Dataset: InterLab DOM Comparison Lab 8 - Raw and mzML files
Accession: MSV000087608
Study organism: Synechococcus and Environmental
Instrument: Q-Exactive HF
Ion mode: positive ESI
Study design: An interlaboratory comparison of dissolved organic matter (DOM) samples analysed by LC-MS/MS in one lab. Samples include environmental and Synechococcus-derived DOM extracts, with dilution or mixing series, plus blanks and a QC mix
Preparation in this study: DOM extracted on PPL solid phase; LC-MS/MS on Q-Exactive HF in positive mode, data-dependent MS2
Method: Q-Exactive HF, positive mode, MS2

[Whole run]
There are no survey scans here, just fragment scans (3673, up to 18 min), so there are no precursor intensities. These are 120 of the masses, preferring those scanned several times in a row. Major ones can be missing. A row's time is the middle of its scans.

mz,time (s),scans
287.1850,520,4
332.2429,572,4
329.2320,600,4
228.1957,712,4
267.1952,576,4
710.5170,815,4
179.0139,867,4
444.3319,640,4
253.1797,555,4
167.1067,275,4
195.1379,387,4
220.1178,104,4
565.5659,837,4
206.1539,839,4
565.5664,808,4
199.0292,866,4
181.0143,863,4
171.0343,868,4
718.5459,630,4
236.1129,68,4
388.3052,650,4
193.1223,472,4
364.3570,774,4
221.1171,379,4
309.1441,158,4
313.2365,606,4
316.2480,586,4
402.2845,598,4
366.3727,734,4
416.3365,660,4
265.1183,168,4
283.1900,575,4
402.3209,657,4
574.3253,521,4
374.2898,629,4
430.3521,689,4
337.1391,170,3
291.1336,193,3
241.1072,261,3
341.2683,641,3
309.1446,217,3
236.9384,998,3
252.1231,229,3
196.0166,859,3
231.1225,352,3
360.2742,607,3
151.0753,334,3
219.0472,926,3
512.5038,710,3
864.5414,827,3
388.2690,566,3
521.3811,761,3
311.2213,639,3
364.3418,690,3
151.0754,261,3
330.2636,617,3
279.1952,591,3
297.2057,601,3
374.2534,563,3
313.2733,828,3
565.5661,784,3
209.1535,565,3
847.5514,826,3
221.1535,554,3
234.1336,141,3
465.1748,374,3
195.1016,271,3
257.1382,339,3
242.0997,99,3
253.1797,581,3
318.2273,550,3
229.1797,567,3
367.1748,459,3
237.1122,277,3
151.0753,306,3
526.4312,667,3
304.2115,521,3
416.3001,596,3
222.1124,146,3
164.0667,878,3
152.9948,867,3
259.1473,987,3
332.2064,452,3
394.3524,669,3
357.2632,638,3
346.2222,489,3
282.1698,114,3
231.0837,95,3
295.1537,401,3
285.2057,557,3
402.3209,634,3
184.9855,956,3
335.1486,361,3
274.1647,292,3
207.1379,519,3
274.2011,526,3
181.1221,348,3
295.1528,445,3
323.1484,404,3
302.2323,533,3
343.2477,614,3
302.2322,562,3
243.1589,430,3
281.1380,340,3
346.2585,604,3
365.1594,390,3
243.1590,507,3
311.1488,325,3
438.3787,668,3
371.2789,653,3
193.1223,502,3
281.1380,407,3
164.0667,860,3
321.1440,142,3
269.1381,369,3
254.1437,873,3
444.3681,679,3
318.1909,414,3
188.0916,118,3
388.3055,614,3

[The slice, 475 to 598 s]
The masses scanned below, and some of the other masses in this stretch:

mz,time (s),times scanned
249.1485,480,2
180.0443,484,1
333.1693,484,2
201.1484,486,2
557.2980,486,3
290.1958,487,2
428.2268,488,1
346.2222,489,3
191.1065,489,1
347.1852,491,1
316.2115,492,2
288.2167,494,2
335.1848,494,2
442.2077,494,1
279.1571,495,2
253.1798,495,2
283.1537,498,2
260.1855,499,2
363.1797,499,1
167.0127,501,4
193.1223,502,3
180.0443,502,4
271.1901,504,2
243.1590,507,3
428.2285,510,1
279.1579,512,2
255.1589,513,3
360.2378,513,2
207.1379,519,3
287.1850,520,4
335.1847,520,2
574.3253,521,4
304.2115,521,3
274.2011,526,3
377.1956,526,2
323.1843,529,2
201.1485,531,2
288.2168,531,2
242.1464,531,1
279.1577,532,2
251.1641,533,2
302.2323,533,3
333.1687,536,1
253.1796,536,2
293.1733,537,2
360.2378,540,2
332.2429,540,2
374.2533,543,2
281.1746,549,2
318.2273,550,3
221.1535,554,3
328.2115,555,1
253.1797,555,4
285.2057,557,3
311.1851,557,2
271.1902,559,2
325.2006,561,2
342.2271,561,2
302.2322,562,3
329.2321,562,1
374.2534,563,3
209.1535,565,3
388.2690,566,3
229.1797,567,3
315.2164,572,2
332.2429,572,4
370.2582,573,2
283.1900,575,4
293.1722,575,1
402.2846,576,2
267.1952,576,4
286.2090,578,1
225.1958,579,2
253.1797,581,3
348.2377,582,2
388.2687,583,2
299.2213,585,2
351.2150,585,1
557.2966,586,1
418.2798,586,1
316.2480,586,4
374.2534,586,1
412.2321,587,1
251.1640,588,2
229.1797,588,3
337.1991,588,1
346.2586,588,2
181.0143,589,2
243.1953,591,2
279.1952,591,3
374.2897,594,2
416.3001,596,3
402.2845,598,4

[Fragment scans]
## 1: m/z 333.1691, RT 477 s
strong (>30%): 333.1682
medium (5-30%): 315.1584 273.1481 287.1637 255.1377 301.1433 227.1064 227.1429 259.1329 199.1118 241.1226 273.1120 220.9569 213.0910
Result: Mass differences fit H2O to 315.1584, CH4O to 301.1433, CH2O2 to 287.1637, C2H4O2 to 273.1481.

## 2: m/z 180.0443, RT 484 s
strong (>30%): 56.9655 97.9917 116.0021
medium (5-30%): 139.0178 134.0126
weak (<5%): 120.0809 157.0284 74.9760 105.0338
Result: Probably not a sample metabolite as such: calcium adduct ion, CaC6H10N3O+.

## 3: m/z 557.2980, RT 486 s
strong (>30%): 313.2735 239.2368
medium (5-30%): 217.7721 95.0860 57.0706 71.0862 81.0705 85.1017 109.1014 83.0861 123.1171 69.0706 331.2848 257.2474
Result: Likely the lipid SQMG 16:0 (C25H48O11S, [M+H]+).
Peak assignments: m/z 57.0706 C4H9+; m/z 69.0706 C5H9+; m/z 71.0862 C5H11+; m/z 81.0705 C6H9+; m/z 83.0861 C6H11+; m/z 85.1017 C6H13+; m/z 95.0860 C7H11+; m/z 109.1014 C8H13+; m/z 123.1171 C9H15+; m/z 239.2368 C16H31O+; m/z 257.2474 C16H33O2+; m/z 313.2735 C19H37O3+; m/z 331.2848 C19H39O4+

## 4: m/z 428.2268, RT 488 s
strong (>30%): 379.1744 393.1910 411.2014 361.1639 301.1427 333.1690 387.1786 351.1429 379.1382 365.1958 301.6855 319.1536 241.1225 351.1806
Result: Mass differences fit NH3 to 411.2014, H2O + NH3 to 393.1910.

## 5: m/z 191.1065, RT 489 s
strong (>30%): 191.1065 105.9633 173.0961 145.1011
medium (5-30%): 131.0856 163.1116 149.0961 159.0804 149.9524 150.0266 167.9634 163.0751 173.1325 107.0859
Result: Composition C12H15O2+; not identified further.
Peak assignments: m/z 107.0859 C8H11+ loss of C4H4O2; m/z 131.0856 C10H11+ loss of C2H4O2; m/z 145.1011 C11H13+ loss of CH2O2; m/z 149.0961 C10H13O+ loss of C2H2O; m/z 159.0804 C11H11O+ loss of CH4O; m/z 163.0751 C10H11O2+ loss of C2H4; m/z 163.1116 C11H15O+ loss of CO; m/z 173.0961 C12H13O+ loss of H2O; m/z 191.1065 C12H15O2+ precursor

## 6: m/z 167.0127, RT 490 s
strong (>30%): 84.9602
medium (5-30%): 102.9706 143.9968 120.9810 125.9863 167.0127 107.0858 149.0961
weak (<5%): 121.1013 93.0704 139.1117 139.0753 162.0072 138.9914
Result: Likely inorganic or metal-containing ion.

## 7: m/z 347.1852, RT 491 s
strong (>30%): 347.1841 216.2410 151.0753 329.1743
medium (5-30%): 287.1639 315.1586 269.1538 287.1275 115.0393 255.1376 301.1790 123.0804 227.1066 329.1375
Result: Composition C20H27O5+; not identified further.
Peak assignments: m/z 115.0393 C5H7O3+; m/z 123.0804 C8H11O+; m/z 151.0753 C9H11O2+; m/z 227.1066 C15H15O2+; m/z 255.1376 C17H19O2+ loss of C3H8O3; m/z 269.1538 C18H21O2+ loss of C2H6O3; m/z 287.1275 C17H19O4+ loss of C3H8O; m/z 287.1639 C18H23O3+ loss of C2H4O2; m/z 347.1841 C20H27O5+ precursor

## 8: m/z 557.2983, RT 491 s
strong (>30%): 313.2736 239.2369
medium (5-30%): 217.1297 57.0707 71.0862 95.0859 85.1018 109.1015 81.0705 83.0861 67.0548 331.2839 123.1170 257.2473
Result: Likely the lipid SQMG 16:0 (C25H48O11S, [M+H]+).
Peak assignments: m/z 57.0707 C4H9+; m/z 67.0548 C5H7+; m/z 71.0862 C5H11+; m/z 81.0705 C6H9+; m/z 83.0861 C6H11+; m/z 85.1018 C6H13+; m/z 95.0859 C7H11+; m/z 109.1015 C8H13+; m/z 123.1170 C9H15+; m/z 239.2369 C16H31O+; m/z 257.2473 C16H33O2+; m/z 313.2736 C19H37O3+

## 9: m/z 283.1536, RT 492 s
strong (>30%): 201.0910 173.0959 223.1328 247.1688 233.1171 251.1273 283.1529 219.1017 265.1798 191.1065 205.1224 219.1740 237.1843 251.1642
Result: Likely formula C15H22O5 ([M+H]+, ion C15H23O5+). A better scan would help confirm this.
Peak assignments: m/z 173.0959 C12H13O+; m/z 191.1065 C12H15O2+ loss of C3H8O3; m/z 201.0910 C13H13O2+; m/z 205.1224 C13H17O2+ loss of C2H6O3; m/z 219.1017 C13H15O3+; m/z 223.1328 C13H19O3+ loss of C2H4O2; m/z 233.1171 C14H17O3+; m/z 283.1529 C15H23O5+ precursor

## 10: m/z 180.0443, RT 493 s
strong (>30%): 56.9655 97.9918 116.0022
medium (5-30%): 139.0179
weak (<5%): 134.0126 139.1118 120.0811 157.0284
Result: Probably not a sample metabolite as such: calcium adduct ion, CaC6H10N3O+.

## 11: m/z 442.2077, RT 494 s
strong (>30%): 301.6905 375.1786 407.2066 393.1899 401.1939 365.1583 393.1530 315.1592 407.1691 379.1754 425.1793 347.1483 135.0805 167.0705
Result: Likely metal adduct ion.

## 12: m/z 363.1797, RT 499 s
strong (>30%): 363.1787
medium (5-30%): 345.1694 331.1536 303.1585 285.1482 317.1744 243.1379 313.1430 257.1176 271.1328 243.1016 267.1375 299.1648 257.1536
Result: Mass differences fit H2O to 345.1694, CH4O to 331.1536, CH2O2 to 317.1744, C2H4O2 to 303.1585.

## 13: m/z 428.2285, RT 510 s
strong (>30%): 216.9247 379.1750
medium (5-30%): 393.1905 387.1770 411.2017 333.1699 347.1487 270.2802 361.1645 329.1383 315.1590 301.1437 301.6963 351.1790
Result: Best ion formula, uncertain: C21H34NO8+. This ion alone may not settle the call.
Peak assignments: m/z 301.1437 C18H21O4+; m/z 315.1590 C19H23O4+; m/z 329.1383 C19H21O5+; m/z 333.1699 C19H25O5+; m/z 347.1487 C19H23O6+; m/z 361.1645 C20H25O6+; m/z 379.1750 C20H27O7+; m/z 393.1905 C21H29O7+ loss of H2O + NH3; m/z 411.2017 C21H31O8+ loss of NH3

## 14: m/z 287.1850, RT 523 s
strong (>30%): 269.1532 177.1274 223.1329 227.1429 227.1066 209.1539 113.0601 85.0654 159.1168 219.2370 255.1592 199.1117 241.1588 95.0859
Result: Likely formula C15H26O5 ([M+H]+, ion C15H27O5+). A better scan would help confirm this.
Peak assignments: m/z 85.0654 C5H9O+; m/z 95.0859 C7H11+; m/z 113.0601 C6H9O2+; m/z 159.1168 C12H15+; m/z 177.1274 C12H17O+; m/z 199.1117 C14H15O+; m/z 209.1539 C13H21O2+ loss of C2H6O3; m/z 223.1329 C13H19O3+; m/z 255.1592 C14H23O4+ loss of CH4O

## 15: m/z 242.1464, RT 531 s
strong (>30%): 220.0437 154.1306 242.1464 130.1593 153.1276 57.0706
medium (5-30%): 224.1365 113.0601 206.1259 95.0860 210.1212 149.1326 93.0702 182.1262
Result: Best ion formula, uncertain: C13H21O4+. What was isolated is the M+1 isotope of that ion.

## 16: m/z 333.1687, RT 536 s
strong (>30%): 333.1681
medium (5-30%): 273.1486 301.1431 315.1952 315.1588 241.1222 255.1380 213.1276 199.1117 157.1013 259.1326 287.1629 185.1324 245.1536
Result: Mass differences fit H2O to 315.1588, CH4O to 301.1431, CH2O2 to 287.1629, C2H4O2 to 273.1486. By mass alone: 157.1013 C12H13+.

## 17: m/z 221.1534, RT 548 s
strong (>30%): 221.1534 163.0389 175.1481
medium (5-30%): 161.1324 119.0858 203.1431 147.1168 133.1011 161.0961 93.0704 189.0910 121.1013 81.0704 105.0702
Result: Composition C14H21O2+; not identified further.
Peak assignments: m/z 81.0704 C6H9+; m/z 93.0704 C7H9+; m/z 105.0702 C8H9+; m/z 119.0858 C9H11+; m/z 121.1013 C9H13+; m/z 133.1011 C10H13+ loss of C4H8O2; m/z 147.1168 C11H15+ loss of C3H6O2; m/z 161.0961 C11H13O+ loss of C3H8O; m/z 161.1324 C12H17+ loss of C2H4O2; m/z 175.1481 C13H19+ loss of CH2O2; m/z 203.1431 C14H19O+ loss of H2O; m/z 221.1534 C14H21O2+ precursor

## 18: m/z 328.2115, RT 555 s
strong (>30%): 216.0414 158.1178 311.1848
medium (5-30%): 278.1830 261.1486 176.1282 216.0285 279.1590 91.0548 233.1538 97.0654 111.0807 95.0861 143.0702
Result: Best ion formula, uncertain: C17H30NO5+.
Peak assignments: m/z 91.0548 C7H7+; m/z 95.0861 C7H11+; m/z 97.0654 C6H9O+; m/z 111.0807 C7H11O+; m/z 143.0702 C7H11O3+; m/z 158.1178 C8H16NO2+; m/z 176.1282 C8H18NO3+; m/z 233.1538 C15H21O2+; m/z 261.1486 C16H21O3+; m/z 279.1590 C16H23O4+

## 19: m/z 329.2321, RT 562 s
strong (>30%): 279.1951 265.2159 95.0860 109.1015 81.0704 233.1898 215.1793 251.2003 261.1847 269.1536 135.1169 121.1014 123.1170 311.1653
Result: Likely formula C18H32O5 ([M+H]+, ion C18H33O5+).
Peak assignments: m/z 81.0704 C6H9+; m/z 95.0860 C7H11+; m/z 109.1015 C8H13+; m/z 121.1014 C9H13+; m/z 123.1170 C9H15+; m/z 135.1169 C10H15+; m/z 215.1793 C16H23+; m/z 233.1898 C16H25O+; m/z 251.2003 C16H27O2+ loss of C2H6O3; m/z 261.1847 C17H25O2+; m/z 265.2159 C17H29O2+ loss of CH2O2 + H2O; m/z 279.1951 C17H27O3+

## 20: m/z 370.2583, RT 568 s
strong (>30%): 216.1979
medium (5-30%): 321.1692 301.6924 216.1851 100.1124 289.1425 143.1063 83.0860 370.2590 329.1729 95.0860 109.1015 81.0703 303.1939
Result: Best ion formula, uncertain: C20H36NO5+.

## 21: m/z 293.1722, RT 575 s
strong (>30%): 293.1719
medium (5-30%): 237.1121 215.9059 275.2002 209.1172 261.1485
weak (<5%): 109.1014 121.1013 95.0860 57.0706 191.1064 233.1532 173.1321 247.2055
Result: Best ion formula, uncertain: C15H26NaO4+. The call may need more than this one scan.
Peak assignments: m/z 57.0706 C4H9+; m/z 95.0860 C7H11+; m/z 109.1014 C8H13+; m/z 121.1013 C9H13+; m/z 173.1321 C13H17+; m/z 191.1064 C12H15O2+; m/z 209.1172 C12H17O3+; m/z 233.1532 C15H21O2+; m/z 293.1719 C15H26NaO4+ precursor

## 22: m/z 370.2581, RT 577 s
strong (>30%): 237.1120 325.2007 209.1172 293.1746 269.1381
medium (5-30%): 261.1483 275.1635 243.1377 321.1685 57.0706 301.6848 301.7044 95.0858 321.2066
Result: Best ion formula, uncertain: C20H36NO5+. This ion alone may not settle the call.
Peak assignments: m/z 57.0706 C4H9+; m/z 95.0858 C7H11+; m/z 209.1172 C12H17O3+; m/z 269.1381 C14H21O5+; m/z 293.1746 C17H25O4+; m/z 321.2066 C19H29O4+; m/z 325.2007 C18H29O5+ loss of C2H7N

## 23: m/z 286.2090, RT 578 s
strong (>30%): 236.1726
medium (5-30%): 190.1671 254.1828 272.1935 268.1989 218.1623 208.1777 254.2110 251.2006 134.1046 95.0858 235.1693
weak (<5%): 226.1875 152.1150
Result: Mass differences fit H2O to 268.1989, CH4O to 254.1828.

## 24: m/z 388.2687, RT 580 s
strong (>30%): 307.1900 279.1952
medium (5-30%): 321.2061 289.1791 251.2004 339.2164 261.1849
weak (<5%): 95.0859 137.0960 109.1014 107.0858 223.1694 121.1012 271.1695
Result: Likely formula C20H34O6 ([M+NH4]+, ion C20H38NO6+).

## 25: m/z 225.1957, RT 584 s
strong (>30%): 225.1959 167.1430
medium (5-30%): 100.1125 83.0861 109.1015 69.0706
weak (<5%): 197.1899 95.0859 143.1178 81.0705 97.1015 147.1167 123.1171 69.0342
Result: Likely formula C13H24N2O ([M+H]+, ion C13H25N2O+). A better scan would help confirm this.
Peak assignments: m/z 69.0342 C4H5O+; m/z 69.0706 C5H9+; m/z 81.0705 C6H9+; m/z 83.0861 C6H11+; m/z 95.0859 C7H11+; m/z 97.1015 C7H13+; m/z 100.1125 C6H14N+; m/z 109.1015 C8H13+; m/z 123.1171 C9H15+; m/z 143.1178 C7H15N2O+ loss of C6H10; m/z 147.1167 C11H15+; m/z 167.1430 C11H19O+ loss of C2H6N2; m/z 225.1959 C13H25N2O+ precursor
Candidates for C13H24N2O [M+H]+, with the chance of each: Dicyclohexylurea, O=C(NC1CCCCC1)NC1CCCCC1, p=0.16; not listed, p=0.84

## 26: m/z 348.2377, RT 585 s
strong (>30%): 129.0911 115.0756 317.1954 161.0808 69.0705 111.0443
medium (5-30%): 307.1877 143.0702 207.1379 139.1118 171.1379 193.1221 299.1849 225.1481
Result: Likely formula C17H30O6 ([M+NH4]+, ion C17H34NO6+).
Peak assignments: m/z 69.0705 C5H9+; m/z 111.0443 C6H7O2+; m/z 115.0756 C6H11O2+; m/z 129.0911 C7H13O2+; m/z 139.1118 C9H15O+; m/z 143.0702 C7H11O3+; m/z 161.0808 C7H13O4+; m/z 171.1379 C10H19O2+

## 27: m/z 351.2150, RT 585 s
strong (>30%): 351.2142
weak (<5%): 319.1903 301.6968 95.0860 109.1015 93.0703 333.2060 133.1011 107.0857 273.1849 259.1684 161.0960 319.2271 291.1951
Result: Best ion formula, uncertain: C18H32NaO5+. This ion alone may not settle the call.
Peak assignments: m/z 93.0703 C7H9+; m/z 95.0860 C7H11+; m/z 107.0857 C8H11+; m/z 109.1015 C8H13+; m/z 133.1011 C10H13+; m/z 161.0960 C11H13O+; m/z 259.1684 C15H24NaO2+ loss of C3H8O3; m/z 273.1849 C18H25O2+; m/z 351.2142 C18H32NaO5+ precursor

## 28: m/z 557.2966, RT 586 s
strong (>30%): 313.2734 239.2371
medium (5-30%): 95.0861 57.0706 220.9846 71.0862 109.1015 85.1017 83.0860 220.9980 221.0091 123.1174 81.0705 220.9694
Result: Likely the lipid SQMG 16:0 (C25H48O11S, [M+H]+).
Peak assignments: m/z 57.0706 C4H9+; m/z 71.0862 C5H11+; m/z 81.0705 C6H9+; m/z 83.0860 C6H11+; m/z 85.1017 C6H13+; m/z 95.0861 C7H11+; m/z 109.1015 C8H13+; m/z 123.1174 C9H15+; m/z 239.2371 C16H31O+; m/z 313.2734 C19H37O3+

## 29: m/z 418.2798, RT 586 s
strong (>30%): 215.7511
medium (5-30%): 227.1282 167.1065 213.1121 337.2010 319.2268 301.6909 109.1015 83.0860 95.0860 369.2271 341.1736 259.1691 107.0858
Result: By mass alone: 109.1015 C8H13+, 107.0858 C8H11+, 95.0860 C7H11+, 83.0860 C6H11+.

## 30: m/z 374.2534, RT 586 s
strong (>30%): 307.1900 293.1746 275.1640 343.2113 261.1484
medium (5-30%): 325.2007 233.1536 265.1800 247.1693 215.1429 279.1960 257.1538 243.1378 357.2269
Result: Likely formula C19H32O6 ([M+NH4]+, ion C19H36NO6+).
Peak assignments: m/z 243.1378 C16H19O2+; m/z 247.1693 C16H23O2+; m/z 257.1538 C17H21O2+; m/z 261.1484 C16H21O3+; m/z 265.1800 C16H25O3+; m/z 275.1640 C17H23O3+; m/z 279.1960 C17H27O3+; m/z 293.1746 C17H25O4+; m/z 325.2007 C18H29O5+; m/z 343.2113 C18H31O6+ loss of CH5N; m/z 357.2269 C19H33O6+ loss of NH3

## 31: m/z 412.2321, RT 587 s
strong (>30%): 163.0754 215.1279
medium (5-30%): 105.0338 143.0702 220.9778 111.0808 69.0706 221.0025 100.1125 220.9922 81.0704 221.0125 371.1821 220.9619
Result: Likely formula C21H30O7 ([M+NH4]+, ion C21H34NO7+). A better scan would help confirm this.
Peak assignments: m/z 69.0706 C5H9+; m/z 81.0704 C6H9+; m/z 105.0338 C7H5O+; m/z 111.0808 C7H11O+; m/z 143.0702 C7H11O3+; m/z 163.0754 C10H11O2+; m/z 215.1279 C11H19O4+

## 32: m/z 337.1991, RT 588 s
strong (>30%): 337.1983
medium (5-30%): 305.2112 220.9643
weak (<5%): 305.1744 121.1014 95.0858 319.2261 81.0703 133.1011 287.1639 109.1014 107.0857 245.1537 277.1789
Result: Best ion formula, uncertain: C17H30NaO5+. This ion alone may not settle the call.
Peak assignments: m/z 81.0703 C6H9+; m/z 95.0858 C7H11+; m/z 107.0857 C8H11+; m/z 109.1014 C8H13+; m/z 121.1014 C9H13+; m/z 133.1011 C10H13+; m/z 245.1537 C16H21O2+; m/z 277.1789 C15H26NaO3+ loss of C2H4O2; m/z 337.1983 C17H30NaO5+ precursor

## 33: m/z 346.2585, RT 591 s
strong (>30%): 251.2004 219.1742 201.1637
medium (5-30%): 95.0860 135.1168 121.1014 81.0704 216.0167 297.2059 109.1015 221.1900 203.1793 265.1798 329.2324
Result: Composition C18H36NO5+; not identified further.
Peak assignments: m/z 81.0704 C6H9+; m/z 95.0860 C7H11+; m/z 109.1015 C8H13+; m/z 121.1014 C9H13+; m/z 135.1168 C10H15+; m/z 201.1637 C15H21+; m/z 203.1793 C15H23+; m/z 219.1742 C15H23O+; m/z 221.1900 C15H25O+; m/z 251.2004 C16H27O2+; m/z 265.1798 C16H25O3+; m/z 297.2059 C17H29O4+; m/z 329.2324 C18H33O5+ loss of NH3

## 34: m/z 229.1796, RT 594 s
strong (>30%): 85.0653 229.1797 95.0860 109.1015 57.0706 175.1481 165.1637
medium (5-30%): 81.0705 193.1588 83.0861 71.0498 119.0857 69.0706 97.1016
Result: Level 3: related to the [M+H]+ ion of 12-Hydroxy lauric acid, O=C(O)CCCCCCCCCCCO, with +C (+12.0000 Da). 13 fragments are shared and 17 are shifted. Likely C13H24O3, observed as [M+H]+. The scaffold is a hypothesis.
Peak assignments: m/z 57.0706 C4H9+; m/z 69.0706 C5H9+; m/z 71.0498 C4H7O+; m/z 81.0705 C6H9+; m/z 83.0861 C6H11+; m/z 85.0653 C5H9O+; m/z 95.0860 C7H11+; m/z 97.1016 C7H13+; m/z 109.1015 C8H13+; m/z 119.0857 C9H11+; m/z 175.1481 C13H19+ loss of 3 H2O; m/z 193.1588 C13H21O+ loss of 2 H2O; m/z 229.1797 C13H25O3+ precursor

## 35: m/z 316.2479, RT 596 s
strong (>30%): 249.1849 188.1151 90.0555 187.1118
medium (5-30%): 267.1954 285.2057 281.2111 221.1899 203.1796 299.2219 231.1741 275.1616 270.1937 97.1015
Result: Composition C17H34NO4+; not identified further.
Peak assignments: m/z 97.1015 C7H13+; m/z 203.1796 C15H23+; m/z 221.1899 C15H25O+; m/z 231.1741 C16H23O+; m/z 249.1849 C16H25O2+; m/z 267.1954 C16H27O3+; m/z 281.2111 C17H29O3+ loss of H2O + NH3; m/z 285.2057 C16H29O4+ loss of CH5N; m/z 299.2219 C17H31O4+ loss of NH3

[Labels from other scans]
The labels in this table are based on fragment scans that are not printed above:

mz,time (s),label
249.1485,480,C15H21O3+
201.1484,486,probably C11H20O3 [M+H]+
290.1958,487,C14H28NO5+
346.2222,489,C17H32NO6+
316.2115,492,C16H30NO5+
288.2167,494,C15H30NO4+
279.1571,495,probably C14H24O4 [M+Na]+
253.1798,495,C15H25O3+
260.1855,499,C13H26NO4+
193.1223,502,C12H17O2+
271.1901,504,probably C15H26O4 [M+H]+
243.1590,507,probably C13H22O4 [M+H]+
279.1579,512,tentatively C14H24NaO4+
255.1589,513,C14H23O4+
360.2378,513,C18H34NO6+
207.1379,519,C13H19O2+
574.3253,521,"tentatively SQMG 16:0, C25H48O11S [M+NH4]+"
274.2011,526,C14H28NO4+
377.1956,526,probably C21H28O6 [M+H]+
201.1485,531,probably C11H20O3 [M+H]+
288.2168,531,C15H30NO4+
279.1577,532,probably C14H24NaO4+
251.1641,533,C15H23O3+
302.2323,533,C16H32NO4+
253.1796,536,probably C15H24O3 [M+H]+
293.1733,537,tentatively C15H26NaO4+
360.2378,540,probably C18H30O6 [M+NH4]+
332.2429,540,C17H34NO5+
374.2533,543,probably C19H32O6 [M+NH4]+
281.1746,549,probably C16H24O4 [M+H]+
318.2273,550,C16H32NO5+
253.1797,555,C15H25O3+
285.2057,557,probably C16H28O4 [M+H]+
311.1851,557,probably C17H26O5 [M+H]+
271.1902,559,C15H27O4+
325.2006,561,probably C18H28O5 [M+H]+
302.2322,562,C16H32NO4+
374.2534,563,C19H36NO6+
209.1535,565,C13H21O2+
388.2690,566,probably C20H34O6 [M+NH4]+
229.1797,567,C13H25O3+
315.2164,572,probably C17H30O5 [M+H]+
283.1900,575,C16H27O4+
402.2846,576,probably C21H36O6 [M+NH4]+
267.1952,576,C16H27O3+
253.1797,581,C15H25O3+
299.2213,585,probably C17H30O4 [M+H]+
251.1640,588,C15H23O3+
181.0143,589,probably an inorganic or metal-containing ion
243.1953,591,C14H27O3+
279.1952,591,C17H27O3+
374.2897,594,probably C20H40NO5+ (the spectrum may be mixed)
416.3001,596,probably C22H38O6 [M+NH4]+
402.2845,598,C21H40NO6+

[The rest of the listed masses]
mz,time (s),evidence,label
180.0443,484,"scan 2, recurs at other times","probably a calcium adduct ion (perhaps background, or a peak's tail)"
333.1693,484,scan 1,unlabelled
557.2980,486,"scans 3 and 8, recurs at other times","likely SQMG 16:0, C25H48O11S [M+H]+ (perhaps background, or a peak's tail)"
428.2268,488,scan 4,unlabelled
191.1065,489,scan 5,C12H15O2+
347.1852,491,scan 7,C20H27O5+
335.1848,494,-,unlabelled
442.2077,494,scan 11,probably a metal adduct ion
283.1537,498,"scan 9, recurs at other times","probably C15H22O5 [M+H]+ (perhaps background, or a peak's tail)"
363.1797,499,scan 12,unlabelled
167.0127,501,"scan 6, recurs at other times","probably an inorganic or metal-containing ion (perhaps background, or a peak's tail)"
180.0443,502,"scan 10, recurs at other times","probably a calcium adduct ion (perhaps background, or a peak's tail)"
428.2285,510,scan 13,tentatively C21H34NO8+
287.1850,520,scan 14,probably C15H26O5 [M+H]+
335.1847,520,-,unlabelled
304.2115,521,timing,probably [M+NH4]+ of the molecule that gives 287.1850 (C15H26O5)
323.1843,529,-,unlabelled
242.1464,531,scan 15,perhaps an isotope peak of C13H21O4+
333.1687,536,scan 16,unlabelled
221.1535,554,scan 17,C14H21O2+
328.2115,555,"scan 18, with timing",probably [M+NH4]+ of the molecule that gives 311.1851 (C17H26O5)
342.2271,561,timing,probably [M+NH4]+ of the molecule that gives 325.2006 (C18H28O5)
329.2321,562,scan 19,probably C18H32O5 [M+H]+
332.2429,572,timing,probably [M+NH4]+ of the molecule that gives 315.2164 (C17H30O5)
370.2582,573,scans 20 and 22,tentatively C20H36NO5+
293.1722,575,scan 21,tentatively C15H26NaO4+
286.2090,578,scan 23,unlabelled
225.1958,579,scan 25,probably C13H24N2O [M+H]+
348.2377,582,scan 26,probably C17H30O6 [M+NH4]+
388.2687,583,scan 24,probably C20H34O6 [M+NH4]+
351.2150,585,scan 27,tentatively C18H32NaO5+
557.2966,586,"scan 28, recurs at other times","likely SQMG 16:0, C25H48O11S [M+H]+ (perhaps background, or a peak's tail)"
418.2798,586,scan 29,unlabelled
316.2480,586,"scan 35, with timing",probably [M+NH4]+ of the molecule that gives 299.2213 (C17H30O4)
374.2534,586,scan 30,probably C19H32O6 [M+NH4]+
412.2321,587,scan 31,probably C21H30O7 [M+NH4]+
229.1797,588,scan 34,probably C13H24O3 [M+H]+
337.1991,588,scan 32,tentatively C17H30NaO5+
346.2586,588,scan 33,C18H36NO5+

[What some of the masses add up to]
- At 520 s, 2 masses probably come from one molecule, C15H26O5: 287.1850 [M+H]+ and 304.2115 [M+NH4]+.
- At 557 s, 2 masses probably come from one molecule, C17H26O5: 311.1851 [M+H]+ and 328.2115 [M+NH4]+.
- At 561 s, 2 masses probably come from one molecule, C18H28O5: 325.2006 [M+H]+ and 342.2271 [M+NH4]+.
- At 572 s, 2 masses probably come from one molecule, C17H30O5: 315.2164 [M+H]+ and 332.2429 [M+NH4]+.
- At 585 s, 2 masses probably come from one molecule, C17H30O4: 299.2213 [M+H]+ and 316.2480 [M+NH4]+.